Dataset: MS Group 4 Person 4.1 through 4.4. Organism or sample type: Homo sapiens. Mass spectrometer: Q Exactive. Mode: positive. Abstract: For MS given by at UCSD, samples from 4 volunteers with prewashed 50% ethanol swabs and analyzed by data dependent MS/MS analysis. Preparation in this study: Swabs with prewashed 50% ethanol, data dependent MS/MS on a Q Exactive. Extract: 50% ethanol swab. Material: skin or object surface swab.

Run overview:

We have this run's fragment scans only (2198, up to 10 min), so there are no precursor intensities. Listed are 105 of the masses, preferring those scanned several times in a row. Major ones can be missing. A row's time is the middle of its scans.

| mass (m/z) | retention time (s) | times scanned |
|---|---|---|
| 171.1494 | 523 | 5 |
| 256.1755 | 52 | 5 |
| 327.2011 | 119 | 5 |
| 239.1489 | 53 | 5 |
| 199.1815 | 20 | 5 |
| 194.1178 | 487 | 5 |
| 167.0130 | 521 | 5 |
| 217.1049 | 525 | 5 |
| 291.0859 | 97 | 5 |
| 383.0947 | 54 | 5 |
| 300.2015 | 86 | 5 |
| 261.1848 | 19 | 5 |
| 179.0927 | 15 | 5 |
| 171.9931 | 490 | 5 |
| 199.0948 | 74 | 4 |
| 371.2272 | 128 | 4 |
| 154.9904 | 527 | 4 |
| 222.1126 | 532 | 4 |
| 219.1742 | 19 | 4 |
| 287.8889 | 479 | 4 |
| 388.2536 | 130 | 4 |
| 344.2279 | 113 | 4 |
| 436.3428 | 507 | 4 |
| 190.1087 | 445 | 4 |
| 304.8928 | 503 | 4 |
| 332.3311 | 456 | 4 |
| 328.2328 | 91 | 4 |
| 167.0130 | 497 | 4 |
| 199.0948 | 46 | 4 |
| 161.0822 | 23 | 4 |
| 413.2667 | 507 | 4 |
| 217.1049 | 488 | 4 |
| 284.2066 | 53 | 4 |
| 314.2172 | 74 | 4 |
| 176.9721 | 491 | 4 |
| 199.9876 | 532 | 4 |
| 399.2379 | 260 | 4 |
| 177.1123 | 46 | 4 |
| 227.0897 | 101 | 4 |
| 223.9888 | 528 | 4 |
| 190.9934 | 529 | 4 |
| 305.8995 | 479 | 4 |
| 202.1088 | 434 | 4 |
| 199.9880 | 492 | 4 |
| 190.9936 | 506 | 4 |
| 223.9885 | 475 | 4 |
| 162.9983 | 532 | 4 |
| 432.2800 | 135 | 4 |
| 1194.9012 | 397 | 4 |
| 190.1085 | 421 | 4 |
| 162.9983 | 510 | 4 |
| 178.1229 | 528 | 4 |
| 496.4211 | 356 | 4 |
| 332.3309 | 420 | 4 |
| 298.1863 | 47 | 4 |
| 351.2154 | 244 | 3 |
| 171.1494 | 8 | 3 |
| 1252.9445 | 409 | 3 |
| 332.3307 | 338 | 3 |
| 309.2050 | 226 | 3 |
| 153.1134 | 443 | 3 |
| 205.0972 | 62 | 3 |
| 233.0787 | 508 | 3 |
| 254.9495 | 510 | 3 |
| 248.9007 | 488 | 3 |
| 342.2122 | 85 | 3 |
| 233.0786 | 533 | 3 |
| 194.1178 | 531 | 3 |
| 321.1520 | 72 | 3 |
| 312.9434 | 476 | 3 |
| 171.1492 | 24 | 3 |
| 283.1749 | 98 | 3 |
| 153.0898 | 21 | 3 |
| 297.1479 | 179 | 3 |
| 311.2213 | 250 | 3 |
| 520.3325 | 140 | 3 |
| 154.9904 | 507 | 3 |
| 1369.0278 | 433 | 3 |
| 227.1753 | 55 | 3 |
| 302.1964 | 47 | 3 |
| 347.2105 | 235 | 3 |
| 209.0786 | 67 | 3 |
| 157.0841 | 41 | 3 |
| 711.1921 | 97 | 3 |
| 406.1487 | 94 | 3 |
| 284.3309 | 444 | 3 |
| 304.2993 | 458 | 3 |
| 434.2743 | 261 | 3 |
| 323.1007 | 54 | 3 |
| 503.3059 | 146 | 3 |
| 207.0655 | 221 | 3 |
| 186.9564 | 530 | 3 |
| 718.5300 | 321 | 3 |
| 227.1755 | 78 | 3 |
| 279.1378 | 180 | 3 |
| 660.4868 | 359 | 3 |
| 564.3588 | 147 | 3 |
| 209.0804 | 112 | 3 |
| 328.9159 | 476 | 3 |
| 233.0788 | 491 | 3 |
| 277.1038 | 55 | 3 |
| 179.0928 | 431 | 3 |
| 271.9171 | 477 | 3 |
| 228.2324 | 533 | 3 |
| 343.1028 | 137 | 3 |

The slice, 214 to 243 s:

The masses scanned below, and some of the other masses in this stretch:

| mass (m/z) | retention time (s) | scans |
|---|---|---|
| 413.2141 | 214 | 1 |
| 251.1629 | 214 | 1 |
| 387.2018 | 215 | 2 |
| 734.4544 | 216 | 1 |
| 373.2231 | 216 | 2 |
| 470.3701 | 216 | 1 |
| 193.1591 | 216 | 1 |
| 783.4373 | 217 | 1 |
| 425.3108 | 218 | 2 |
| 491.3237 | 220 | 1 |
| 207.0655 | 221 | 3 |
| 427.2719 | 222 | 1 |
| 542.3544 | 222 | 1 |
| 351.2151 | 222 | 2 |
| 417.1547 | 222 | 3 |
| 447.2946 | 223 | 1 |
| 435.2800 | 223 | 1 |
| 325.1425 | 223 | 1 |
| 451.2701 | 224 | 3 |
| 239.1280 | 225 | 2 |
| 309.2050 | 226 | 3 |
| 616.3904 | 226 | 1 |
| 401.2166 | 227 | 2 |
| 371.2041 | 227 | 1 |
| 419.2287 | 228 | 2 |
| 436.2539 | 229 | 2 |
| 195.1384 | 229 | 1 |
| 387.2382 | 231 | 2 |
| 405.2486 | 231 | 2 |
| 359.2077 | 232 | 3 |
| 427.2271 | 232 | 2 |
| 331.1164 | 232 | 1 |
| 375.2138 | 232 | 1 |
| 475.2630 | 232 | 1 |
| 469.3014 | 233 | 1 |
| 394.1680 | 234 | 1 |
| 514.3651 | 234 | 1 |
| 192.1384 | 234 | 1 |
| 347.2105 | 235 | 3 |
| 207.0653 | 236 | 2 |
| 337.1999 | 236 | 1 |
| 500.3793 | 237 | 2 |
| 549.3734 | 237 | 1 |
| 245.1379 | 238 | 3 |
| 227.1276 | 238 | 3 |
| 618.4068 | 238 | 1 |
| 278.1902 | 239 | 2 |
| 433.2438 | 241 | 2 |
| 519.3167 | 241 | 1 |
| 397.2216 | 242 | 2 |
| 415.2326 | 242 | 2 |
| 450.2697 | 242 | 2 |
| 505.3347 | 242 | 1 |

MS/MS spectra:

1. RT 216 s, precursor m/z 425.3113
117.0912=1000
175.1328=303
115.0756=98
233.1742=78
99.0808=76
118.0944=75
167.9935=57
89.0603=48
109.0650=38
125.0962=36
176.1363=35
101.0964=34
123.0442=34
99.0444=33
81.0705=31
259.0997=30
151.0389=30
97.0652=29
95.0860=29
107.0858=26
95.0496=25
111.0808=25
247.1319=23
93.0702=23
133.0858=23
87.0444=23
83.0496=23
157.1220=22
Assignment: [M+H]+ of C21H44O8; probably PPG (7), CC(O)COC(C)COC(C)COC(C)COC(C)COC(C)COC(C)CO or a near isomer. (p = 0.78). Likely class: Organooxygen compounds.
Peak formulas, by exact mass:
  m/z 89.0603 C4H9O2+
  m/z 99.0808 C6H11O+
  m/z 115.0756 C6H11O2+
  m/z 117.0912 C6H13O2+
  m/z 175.1328 C9H19O3+
  m/z 233.1742 C12H25O4+
Possible structures for C21H44O8 [M+H]+ (probability):
  PPG (7), CC(O)COC(C)COC(C)COC(C)COC(C)COC(C)COC(C)CO 34%
  OCCCOCCCOCCCOCCCOCCCOCCCOCCCO 5%
  CC(O)COCC(C)OCC(C)OCC(C)OCC(C)OCC(C)OCC(C)O 4%
  none of these 57%

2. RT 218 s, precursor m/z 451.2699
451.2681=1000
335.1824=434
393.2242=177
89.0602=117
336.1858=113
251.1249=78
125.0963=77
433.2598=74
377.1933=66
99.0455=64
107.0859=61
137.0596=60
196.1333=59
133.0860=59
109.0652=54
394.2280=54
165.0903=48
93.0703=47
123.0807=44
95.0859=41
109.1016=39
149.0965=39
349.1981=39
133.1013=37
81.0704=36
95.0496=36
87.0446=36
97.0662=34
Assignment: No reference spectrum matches. No formula scored well. Precursor loses H2O to 433.2598. By mass alone: 109.1016 C8H13+, 109.0652 C7H9O+, 107.0859 C8H11+, 95.0859 C7H11+, 95.0496 C6H7O+, 93.0703 C7H9+, 89.0602 C4H9O2+, 87.0446 C4H7O2+, 81.0704 C6H9+. Commonly read as 89.0602 (polyethylene glycol unit), though other structures fit.

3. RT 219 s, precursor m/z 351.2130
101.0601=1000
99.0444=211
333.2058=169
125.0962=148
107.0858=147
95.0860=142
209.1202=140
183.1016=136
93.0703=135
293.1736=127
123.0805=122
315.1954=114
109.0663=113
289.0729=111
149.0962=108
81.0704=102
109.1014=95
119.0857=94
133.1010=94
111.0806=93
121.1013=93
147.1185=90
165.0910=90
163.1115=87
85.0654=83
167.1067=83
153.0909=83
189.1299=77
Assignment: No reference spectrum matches. Candidate ion formulas, none certain: C18H32NaO5+ 0.09. By mass alone: 121.1013 C9H13+, 119.0857 C9H11+, 109.1014 C8H13+, 107.0858 C8H11+, 95.0860 C7H11+, 93.0703 C7H9+, 85.0654 C5H9O+, 81.0704 C6H9+.

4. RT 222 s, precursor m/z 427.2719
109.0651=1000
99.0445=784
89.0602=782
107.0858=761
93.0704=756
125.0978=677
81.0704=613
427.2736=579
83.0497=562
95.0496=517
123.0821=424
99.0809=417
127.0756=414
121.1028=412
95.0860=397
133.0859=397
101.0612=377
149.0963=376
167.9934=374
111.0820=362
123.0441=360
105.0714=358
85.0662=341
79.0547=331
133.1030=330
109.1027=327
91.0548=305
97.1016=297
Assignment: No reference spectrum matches. No formula scored well. By mass alone: 107.0858 C8H11+, 99.0809 C6H11O+, 99.0445 C5H7O2+, 97.1016 C7H13+, 95.0860 C7H11+, 95.0496 C6H7O+, 93.0704 C7H9+, 91.0548 C7H7+, 89.0602 C4H9O2+, 83.0497 C5H7O+, 81.0704 C6H9+, 79.0547 C6H7+. Commonly read as 91.0548 (benzyl or tropylium), 89.0602 (polyethylene glycol unit), though other structures fit.

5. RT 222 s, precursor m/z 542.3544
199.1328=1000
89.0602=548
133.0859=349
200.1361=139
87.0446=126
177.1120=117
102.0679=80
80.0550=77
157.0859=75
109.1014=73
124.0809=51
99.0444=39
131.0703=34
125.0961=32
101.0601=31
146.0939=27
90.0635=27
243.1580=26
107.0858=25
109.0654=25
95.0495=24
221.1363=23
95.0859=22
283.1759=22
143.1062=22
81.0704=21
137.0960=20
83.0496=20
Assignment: Ion C25H52NO11+, likely [M+NH4]+ of C25H48O11; structure open. (p = 0.70).
Peak formulas, by exact mass:
  m/z 87.0446 C4H7O2+
  m/z 89.0602 C4H9O2+
  m/z 109.1014 C8H13+
  m/z 157.0859 C8H13O3+
  m/z 199.1328 C11H19O3+

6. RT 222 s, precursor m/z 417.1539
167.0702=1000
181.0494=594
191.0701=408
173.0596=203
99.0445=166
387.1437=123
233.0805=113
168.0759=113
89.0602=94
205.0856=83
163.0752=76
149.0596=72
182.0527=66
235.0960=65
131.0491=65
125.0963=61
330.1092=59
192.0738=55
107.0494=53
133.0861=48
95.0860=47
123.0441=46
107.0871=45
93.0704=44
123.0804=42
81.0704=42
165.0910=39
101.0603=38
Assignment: The ion is C22H25O8+. (p = 0.96).
Peak formulas, by exact mass:
  m/z 81.0704 C6H9+
  m/z 89.0602 C4H9O2+
  m/z 93.0704 C7H9+
  m/z 95.0860 C7H11+
  m/z 99.0445 C5H7O2+
  m/z 107.0494 C7H7O+
  m/z 123.0441 C7H7O2+
  m/z 123.0804 C8H11O+
  m/z 125.0963 C8H13O+
  m/z 131.0491 C9H7O+
  m/z 149.0596 C9H9O2+
  m/z 163.0752 C10H11O2+
  m/z 167.0702 C9H11O3+
  m/z 173.0596 C11H9O2+
  m/z 181.0494 C9H9O4+
  m/z 191.0701 C11H11O3+
  m/z 205.0856 C12H13O3+
  m/z 233.0805 C13H13O4+
  m/z 235.0960 C13H15O4+
  m/z 387.1437 C21H23O7+ loss of CH2O

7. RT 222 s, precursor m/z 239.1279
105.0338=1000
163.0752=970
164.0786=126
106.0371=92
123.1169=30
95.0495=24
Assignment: Ion C13H19O4+, likely [M+H]+ of C13H18O4; structure open. (p = 0.96). Likely class: Benzene and substituted derivatives.
Peak formulas, by exact mass:
  m/z 105.0338 C7H5O+
  m/z 163.0752 C10H11O2+ loss of C3H8O2

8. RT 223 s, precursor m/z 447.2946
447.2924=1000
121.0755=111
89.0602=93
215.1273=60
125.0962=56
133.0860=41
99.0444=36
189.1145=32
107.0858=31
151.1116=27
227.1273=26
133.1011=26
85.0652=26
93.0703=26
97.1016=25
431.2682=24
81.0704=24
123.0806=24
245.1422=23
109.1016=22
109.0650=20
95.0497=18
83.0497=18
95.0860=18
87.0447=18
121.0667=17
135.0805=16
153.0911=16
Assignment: Elutes with scan 1, and the two masses fit one molecule, C21H44O8, as [M+H]+ there and [M+Na]+ here. Without that clue: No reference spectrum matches. No formula scored well. By mass alone: 121.0755 C7H9N2+, 109.1016 C8H13+, 107.0858 C8H11+, 99.0444 C5H7O2+, 97.1016 C7H13+, 95.0860 C7H11+, 95.0497 C6H7O+, 93.0703 C7H9+, 89.0602 C4H9O2+, 87.0447 C4H7O2+, 85.0652 C5H9O+, 83.0497 C5H7O+, 81.0704 C6H9+. Commonly read as 89.0602 (polyethylene glycol unit), though other structures fit.

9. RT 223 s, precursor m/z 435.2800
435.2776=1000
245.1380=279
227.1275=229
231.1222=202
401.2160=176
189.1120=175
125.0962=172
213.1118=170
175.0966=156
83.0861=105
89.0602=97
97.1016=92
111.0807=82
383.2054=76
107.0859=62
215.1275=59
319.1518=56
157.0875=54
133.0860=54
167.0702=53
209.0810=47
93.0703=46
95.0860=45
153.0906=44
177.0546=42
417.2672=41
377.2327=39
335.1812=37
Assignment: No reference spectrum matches. Candidate ion formulas, none certain: C19H39N4O7+ 0.25. By mass alone: 107.0859 C8H11+, 97.1016 C7H13+, 95.0860 C7H11+, 93.0703 C7H9+, 89.0602 C4H9O2+, 83.0861 C6H11+. Commonly read as 89.0602 (polyethylene glycol unit), though other structures fit.

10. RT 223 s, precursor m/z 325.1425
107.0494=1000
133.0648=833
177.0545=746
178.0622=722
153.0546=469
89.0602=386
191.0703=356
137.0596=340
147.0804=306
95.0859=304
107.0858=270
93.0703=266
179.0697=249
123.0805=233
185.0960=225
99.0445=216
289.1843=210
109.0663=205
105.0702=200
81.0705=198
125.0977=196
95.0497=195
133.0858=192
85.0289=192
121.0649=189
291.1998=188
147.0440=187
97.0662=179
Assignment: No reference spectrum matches. Candidate ion formulas, none certain: C20H21O4+ 0.74; C12H25N2O6S+ 0.08. Under C20H21O4+: assigned product ions: 191.0703 C11H11O3+, 185.0960 C13H13O+, 179.0697 C10H11O3+, 177.0545 C10H9O3+, 153.0546 C8H9O3+, 147.0804 C10H11O+, 147.0440 C9H7O2+, 137.0596 C8H9O2+, 133.0648 C9H9O+, 123.0805 C8H11O+, 121.0649 C8H9O+, 107.0858 C8H11+, 107.0494 C7H7O+, 105.0702 C8H9+, 99.0445 C5H7O2+, 95.0859 C7H11+, 95.0497 C6H7O+, 93.0703 C7H9+, 85.0289 C4H5O2+, 81.0705 C6H9+.

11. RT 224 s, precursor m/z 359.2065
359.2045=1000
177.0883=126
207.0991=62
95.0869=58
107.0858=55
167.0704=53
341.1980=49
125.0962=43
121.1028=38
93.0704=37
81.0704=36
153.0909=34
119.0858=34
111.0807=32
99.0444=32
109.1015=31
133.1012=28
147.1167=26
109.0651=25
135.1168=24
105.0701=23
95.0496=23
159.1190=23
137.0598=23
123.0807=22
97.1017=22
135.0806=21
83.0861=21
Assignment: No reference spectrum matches. No formula scored well. Precursor loses H2O to 341.1980. By mass alone: 147.1167 C11H15+, 135.1168 C10H15+, 119.0858 C9H11+, 109.1015 C8H13+, 107.0858 C8H11+, 105.0701 C8H9+, 97.1017 C7H13+, 95.0496 C6H7O+, 93.0704 C7H9+, 83.0861 C6H11+, 81.0704 C6H9+.

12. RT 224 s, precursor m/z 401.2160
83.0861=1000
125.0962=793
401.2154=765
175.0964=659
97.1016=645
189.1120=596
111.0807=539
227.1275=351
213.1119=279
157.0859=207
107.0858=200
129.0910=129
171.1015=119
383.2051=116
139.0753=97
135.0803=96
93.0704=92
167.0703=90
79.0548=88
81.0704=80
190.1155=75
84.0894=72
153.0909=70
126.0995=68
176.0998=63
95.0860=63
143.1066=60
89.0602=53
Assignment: Tentative composition C20H33O8+. (p = 0.70).
Peak formulas, by exact mass:
  m/z 79.0548 C6H7+
  m/z 81.0704 C6H9+
  m/z 83.0861 C6H11+
  m/z 89.0602 C4H9O2+
  m/z 93.0704 C7H9+
  m/z 95.0860 C7H11+
  m/z 97.1016 C7H13+
  m/z 107.0858 C8H11+
  m/z 111.0807 C7H11O+
  m/z 125.0962 C8H13O+
  m/z 129.0910 C7H13O2+
  m/z 135.0803 C9H11O+
  m/z 139.0753 C8H11O2+
  m/z 143.1066 C8H15O2+
  m/z 153.0909 C9H13O2+
  m/z 157.0859 C8H13O3+
  m/z 167.0703 C9H11O3+
  m/z 171.1015 C9H15O3+
  m/z 175.0964 C8H15O4+
  m/z 189.1120 C9H17O4+
  m/z 213.1119 C11H17O4+
  m/z 227.1275 C12H19O4+
  m/z 383.2051 C20H31O7+ loss of H2O
  m/z 401.2154 C20H33O8+ precursor

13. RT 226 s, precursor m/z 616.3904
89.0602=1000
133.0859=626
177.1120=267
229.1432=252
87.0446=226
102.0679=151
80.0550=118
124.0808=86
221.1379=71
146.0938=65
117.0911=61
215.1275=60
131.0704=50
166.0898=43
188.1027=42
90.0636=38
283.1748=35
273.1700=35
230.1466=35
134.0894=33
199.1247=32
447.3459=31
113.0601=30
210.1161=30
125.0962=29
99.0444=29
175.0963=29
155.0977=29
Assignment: Ion C28H58NO13+, likely [M+NH4]+ of C28H54O13; structure open. (p = 0.98).
Peak formulas, by exact mass:
  m/z 87.0446 C4H7O2+
  m/z 89.0602 C4H9O2+
  m/z 117.0911 C6H13O2+
  m/z 131.0704 C6H11O3+
  m/z 215.1275 C11H19O4+
  m/z 221.1379 C10H21O5+
  m/z 229.1432 C12H21O4+
Possible structures for C28H54O13 [M+NH4]+ (probability):
  O=C(O)CCCCCCCCC(=O)OCCOCCOCCOCCOCCOCCOCCOCCOCCO (in silico) 13%
  none of these 87%

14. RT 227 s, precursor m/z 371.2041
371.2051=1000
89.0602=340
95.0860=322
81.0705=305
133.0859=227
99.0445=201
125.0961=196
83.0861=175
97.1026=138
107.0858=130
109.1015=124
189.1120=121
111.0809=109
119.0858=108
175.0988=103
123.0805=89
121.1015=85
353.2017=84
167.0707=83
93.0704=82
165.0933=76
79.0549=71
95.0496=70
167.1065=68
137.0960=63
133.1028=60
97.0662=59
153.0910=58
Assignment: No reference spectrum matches. Candidate ion formulas, none certain: C19H31O7+ 0.13; C17H32NaO7+ 0.10. By mass alone: 121.1015 C9H13+, 119.0858 C9H11+, 111.0809 C7H11O+, 109.1015 C8H13+, 107.0858 C8H11+, 99.0445 C5H7O2+, 95.0860 C7H11+, 95.0496 C6H7O+, 93.0704 C7H9+, 89.0602 C4H9O2+, 83.0861 C6H11+, 81.0705 C6H9+, 79.0549 C6H7+. Commonly read as 89.0602 (polyethylene glycol unit), though other structures fit.

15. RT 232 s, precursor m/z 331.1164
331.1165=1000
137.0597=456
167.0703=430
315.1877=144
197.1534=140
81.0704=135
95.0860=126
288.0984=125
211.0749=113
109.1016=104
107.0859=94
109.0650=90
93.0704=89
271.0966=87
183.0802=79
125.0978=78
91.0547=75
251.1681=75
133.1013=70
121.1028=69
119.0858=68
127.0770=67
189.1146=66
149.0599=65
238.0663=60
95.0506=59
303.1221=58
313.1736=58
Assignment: The ion is C18H19O6+. (p = 0.97).
Peak formulas, by exact mass:
  m/z 81.0704 C6H9+
  m/z 91.0547 C7H7+
  m/z 93.0704 C7H9+
  m/z 95.0860 C7H11+
  m/z 107.0859 C8H11+
  m/z 109.0650 C7H9O+
  m/z 109.1016 C8H13+
  m/z 119.0858 C9H11+
  m/z 137.0597 C8H9O2+
  m/z 149.0599 C9H9O2+
  m/z 167.0703 C9H11O3+
  m/z 183.0802 C13H11O+
  m/z 211.0749 C14H11O2+
  m/z 271.0966 C16H15O4+ loss of C2H4O2
  m/z 288.0984 C16H16O5+•
  m/z 303.1221 C17H19O5+ loss of CO
  m/z 331.1165 C18H19O6+ precursor

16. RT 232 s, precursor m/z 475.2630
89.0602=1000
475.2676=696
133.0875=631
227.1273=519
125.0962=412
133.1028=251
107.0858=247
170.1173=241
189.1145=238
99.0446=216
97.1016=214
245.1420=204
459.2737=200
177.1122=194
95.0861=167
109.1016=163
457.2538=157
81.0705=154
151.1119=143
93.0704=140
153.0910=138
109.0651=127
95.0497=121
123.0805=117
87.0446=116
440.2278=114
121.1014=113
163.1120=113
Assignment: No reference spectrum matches. No formula scored well. Precursor loses H2O to 457.2538, H2O + NH3 to 440.2278. By mass alone: 121.1014 C9H13+, 109.1016 C8H13+, 107.0858 C8H11+, 99.0446 C5H7O2+, 97.1016 C7H13+, 95.0861 C7H11+, 95.0497 C6H7O+, 93.0704 C7H9+, 89.0602 C4H9O2+, 87.0446 C4H7O2+, 81.0705 C6H9+. Commonly read as 89.0602 (polyethylene glycol unit), though other structures fit.

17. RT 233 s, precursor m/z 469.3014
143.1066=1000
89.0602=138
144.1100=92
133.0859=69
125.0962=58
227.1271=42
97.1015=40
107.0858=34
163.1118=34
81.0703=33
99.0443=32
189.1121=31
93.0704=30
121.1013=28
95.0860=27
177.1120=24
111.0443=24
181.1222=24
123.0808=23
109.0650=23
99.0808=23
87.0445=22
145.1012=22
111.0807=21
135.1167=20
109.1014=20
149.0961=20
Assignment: The ion is C22H45O10+. (p = 1.00). Likely class: Fatty Acyls.
Peak formulas, by exact mass:
  m/z 89.0602 C4H9O2+
  m/z 97.1015 C7H13+
  m/z 125.0962 C8H13O+
  m/z 143.1066 C8H15O2+
  m/z 227.1271 C12H19O4+

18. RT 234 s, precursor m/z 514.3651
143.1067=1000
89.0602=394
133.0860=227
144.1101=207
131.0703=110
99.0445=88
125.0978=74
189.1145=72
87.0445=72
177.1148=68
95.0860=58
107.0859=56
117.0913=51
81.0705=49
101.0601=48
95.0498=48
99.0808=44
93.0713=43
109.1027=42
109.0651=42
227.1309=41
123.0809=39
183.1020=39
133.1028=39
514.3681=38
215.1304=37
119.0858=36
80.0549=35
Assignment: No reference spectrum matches. No formula scored well. By mass alone: 107.0859 C8H11+, 99.0445 C5H7O2+, 95.0860 C7H11+, 89.0602 C4H9O2+, 87.0445 C4H7O2+. Commonly read as 89.0602 (polyethylene glycol unit), though other structures fit.

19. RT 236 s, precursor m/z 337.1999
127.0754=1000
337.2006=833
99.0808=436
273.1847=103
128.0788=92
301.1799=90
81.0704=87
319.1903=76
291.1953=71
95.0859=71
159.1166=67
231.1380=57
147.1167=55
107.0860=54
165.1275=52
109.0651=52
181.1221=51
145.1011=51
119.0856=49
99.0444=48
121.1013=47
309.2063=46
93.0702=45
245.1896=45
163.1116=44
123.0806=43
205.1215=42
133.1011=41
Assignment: Ion C19H29O5+, likely [M+H]+ of C19H28O5; structure open. (p = 0.75).
Peak formulas, by exact mass:
  m/z 81.0704 C6H9+
  m/z 93.0702 C7H9+
  m/z 95.0859 C7H11+
  m/z 99.0444 C5H7O2+
  m/z 99.0808 C6H11O+
  m/z 107.0860 C8H11+
  m/z 109.0651 C7H9O+
  m/z 119.0856 C9H11+
  m/z 121.1013 C9H13+
  m/z 123.0806 C8H11O+
  m/z 127.0754 C7H11O2+
  m/z 145.1011 C11H13+
  m/z 147.1167 C11H15+
  m/z 159.1166 C12H15+
  m/z 163.1116 C11H15O+
  m/z 165.1275 C11H17O+
  m/z 181.1221 C11H17O2+
  m/z 205.1215 C13H17O2+
  m/z 231.1380 C15H19O2+
  m/z 245.1896 C17H25O+ loss of C2H4O4
  m/z 273.1847 C18H25O2+ loss of CH2O2 + H2O
  m/z 291.1953 C18H27O3+ loss of CH2O2
  m/z 301.1799 C19H25O3+ loss of 2 H2O
  m/z 309.2063 C18H29O4+ loss of CO
  m/z 319.1903 C19H27O4+ loss of H2O
  m/z 337.2006 C19H29O5+ precursor

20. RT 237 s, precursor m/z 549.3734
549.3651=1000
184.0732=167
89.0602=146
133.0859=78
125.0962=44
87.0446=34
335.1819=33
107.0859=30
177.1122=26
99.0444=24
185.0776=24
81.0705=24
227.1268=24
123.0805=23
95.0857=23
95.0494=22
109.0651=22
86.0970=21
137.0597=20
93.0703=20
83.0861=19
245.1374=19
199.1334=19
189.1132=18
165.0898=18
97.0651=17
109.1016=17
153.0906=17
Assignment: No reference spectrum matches. No formula scored well. By mass alone: 109.1016 C8H13+, 107.0859 C8H11+, 95.0857 C7H11+, 93.0703 C7H9+, 89.0602 C4H9O2+, 87.0446 C4H7O2+, 86.0970 C5H12N+, 83.0861 C6H11+, 81.0705 C6H9+. Commonly read as 89.0602 (polyethylene glycol unit), though other structures fit.

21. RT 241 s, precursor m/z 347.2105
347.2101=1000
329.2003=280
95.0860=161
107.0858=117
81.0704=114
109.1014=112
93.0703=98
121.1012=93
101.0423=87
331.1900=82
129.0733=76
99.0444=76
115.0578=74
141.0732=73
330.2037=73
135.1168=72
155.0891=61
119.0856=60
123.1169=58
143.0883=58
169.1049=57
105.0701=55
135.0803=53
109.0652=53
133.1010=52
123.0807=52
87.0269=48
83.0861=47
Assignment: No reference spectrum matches. Candidate ion formulas, none certain: C15H31N4O3S+ 0.74. If right, neutral C15H30N4O3S, [M+H]+. Under C15H31N4O3S+: fragments: 329.2003 C15H29N4O2S+, 169.1049 C10H17S+, 155.0891 C9H15S+, 143.0883 C8H15S+, 141.0732 C8H13S+, 135.1168 C10H15+, 135.0803 C9H11O+, 129.0733 C7H13S+, 123.1169 C9H15+, 123.0807 C8H11O+, 121.1012 C9H13+, 119.0856 C9H11+, 115.0578 C6H11S+, 109.1014 C8H13+, 109.0652 C7H9O+, 107.0858 C8H11+, 105.0701 C8H9+, 101.0423 C5H9S+, 99.0444 C5H7O2+, 95.0860 C7H11+, 93.0703 C7H9+, 87.0269 C4H7S+, 83.0861 C6H11+, 81.0704 C6H9+. Precursor loses H2O to 329.2003.

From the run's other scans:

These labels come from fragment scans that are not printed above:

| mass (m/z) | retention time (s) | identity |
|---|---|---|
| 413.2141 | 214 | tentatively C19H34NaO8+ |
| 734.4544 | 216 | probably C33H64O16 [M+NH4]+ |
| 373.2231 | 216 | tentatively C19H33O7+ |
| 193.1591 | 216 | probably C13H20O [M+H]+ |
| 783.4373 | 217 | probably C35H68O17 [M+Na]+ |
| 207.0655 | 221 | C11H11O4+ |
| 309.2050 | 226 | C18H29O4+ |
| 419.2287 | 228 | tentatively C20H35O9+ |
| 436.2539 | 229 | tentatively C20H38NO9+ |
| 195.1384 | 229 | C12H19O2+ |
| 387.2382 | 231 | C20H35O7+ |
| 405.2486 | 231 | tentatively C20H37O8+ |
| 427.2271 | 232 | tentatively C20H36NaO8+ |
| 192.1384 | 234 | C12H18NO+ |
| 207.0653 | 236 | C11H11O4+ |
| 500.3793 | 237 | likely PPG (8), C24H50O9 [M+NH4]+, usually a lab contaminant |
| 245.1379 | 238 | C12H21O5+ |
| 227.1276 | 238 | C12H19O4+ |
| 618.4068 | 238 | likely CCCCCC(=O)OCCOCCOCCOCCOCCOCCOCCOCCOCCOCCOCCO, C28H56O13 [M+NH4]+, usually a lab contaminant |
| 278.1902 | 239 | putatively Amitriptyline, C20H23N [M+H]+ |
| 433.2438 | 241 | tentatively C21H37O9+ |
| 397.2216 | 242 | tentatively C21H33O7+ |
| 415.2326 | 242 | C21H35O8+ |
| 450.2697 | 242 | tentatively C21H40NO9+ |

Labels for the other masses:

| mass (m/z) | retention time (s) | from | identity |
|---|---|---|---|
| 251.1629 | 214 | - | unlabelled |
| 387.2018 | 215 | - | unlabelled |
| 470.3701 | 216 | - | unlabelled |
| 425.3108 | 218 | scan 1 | likely PPG (7) or an isomer, C21H44O8 [M+H]+, usually a lab contaminant |
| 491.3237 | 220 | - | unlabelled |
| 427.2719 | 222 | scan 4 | unlabelled |
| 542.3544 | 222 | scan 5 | probably C25H48O11 [M+NH4]+ |
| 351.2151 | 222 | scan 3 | unlabelled |
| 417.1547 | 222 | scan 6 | C22H25O8+ |
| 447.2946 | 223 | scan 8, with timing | probably [M+Na]+ of the molecule that gives 425.3108 (likely PPG (7) or an isomer), usually a lab contaminant |
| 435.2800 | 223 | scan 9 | unlabelled |
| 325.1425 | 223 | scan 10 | unlabelled |
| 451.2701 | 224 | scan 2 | unlabelled |
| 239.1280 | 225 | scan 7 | probably C13H18O4 [M+H]+ |
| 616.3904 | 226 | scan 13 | probably C28H54O13 [M+NH4]+ |
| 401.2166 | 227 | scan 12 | tentatively C20H33O8+ |
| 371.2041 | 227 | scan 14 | unlabelled |
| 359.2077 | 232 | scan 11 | unlabelled |
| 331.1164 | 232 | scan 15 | C18H19O6+ |
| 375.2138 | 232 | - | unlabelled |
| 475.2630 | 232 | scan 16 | unlabelled |
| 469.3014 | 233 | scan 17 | C22H45O10+ |
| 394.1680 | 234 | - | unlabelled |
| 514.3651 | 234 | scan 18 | unlabelled |
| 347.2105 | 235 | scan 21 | unlabelled |
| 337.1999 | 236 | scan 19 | probably C19H28O5 [M+H]+ |
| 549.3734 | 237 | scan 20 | unlabelled |
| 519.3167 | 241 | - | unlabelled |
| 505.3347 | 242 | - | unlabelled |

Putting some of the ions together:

- At 218 s, 2 masses probably come from one molecule, likely PPG (7) or an isomer (C21H44O8), usually a lab contaminant: 425.3108 [M+H]+ and 447.2946 [M+Na]+.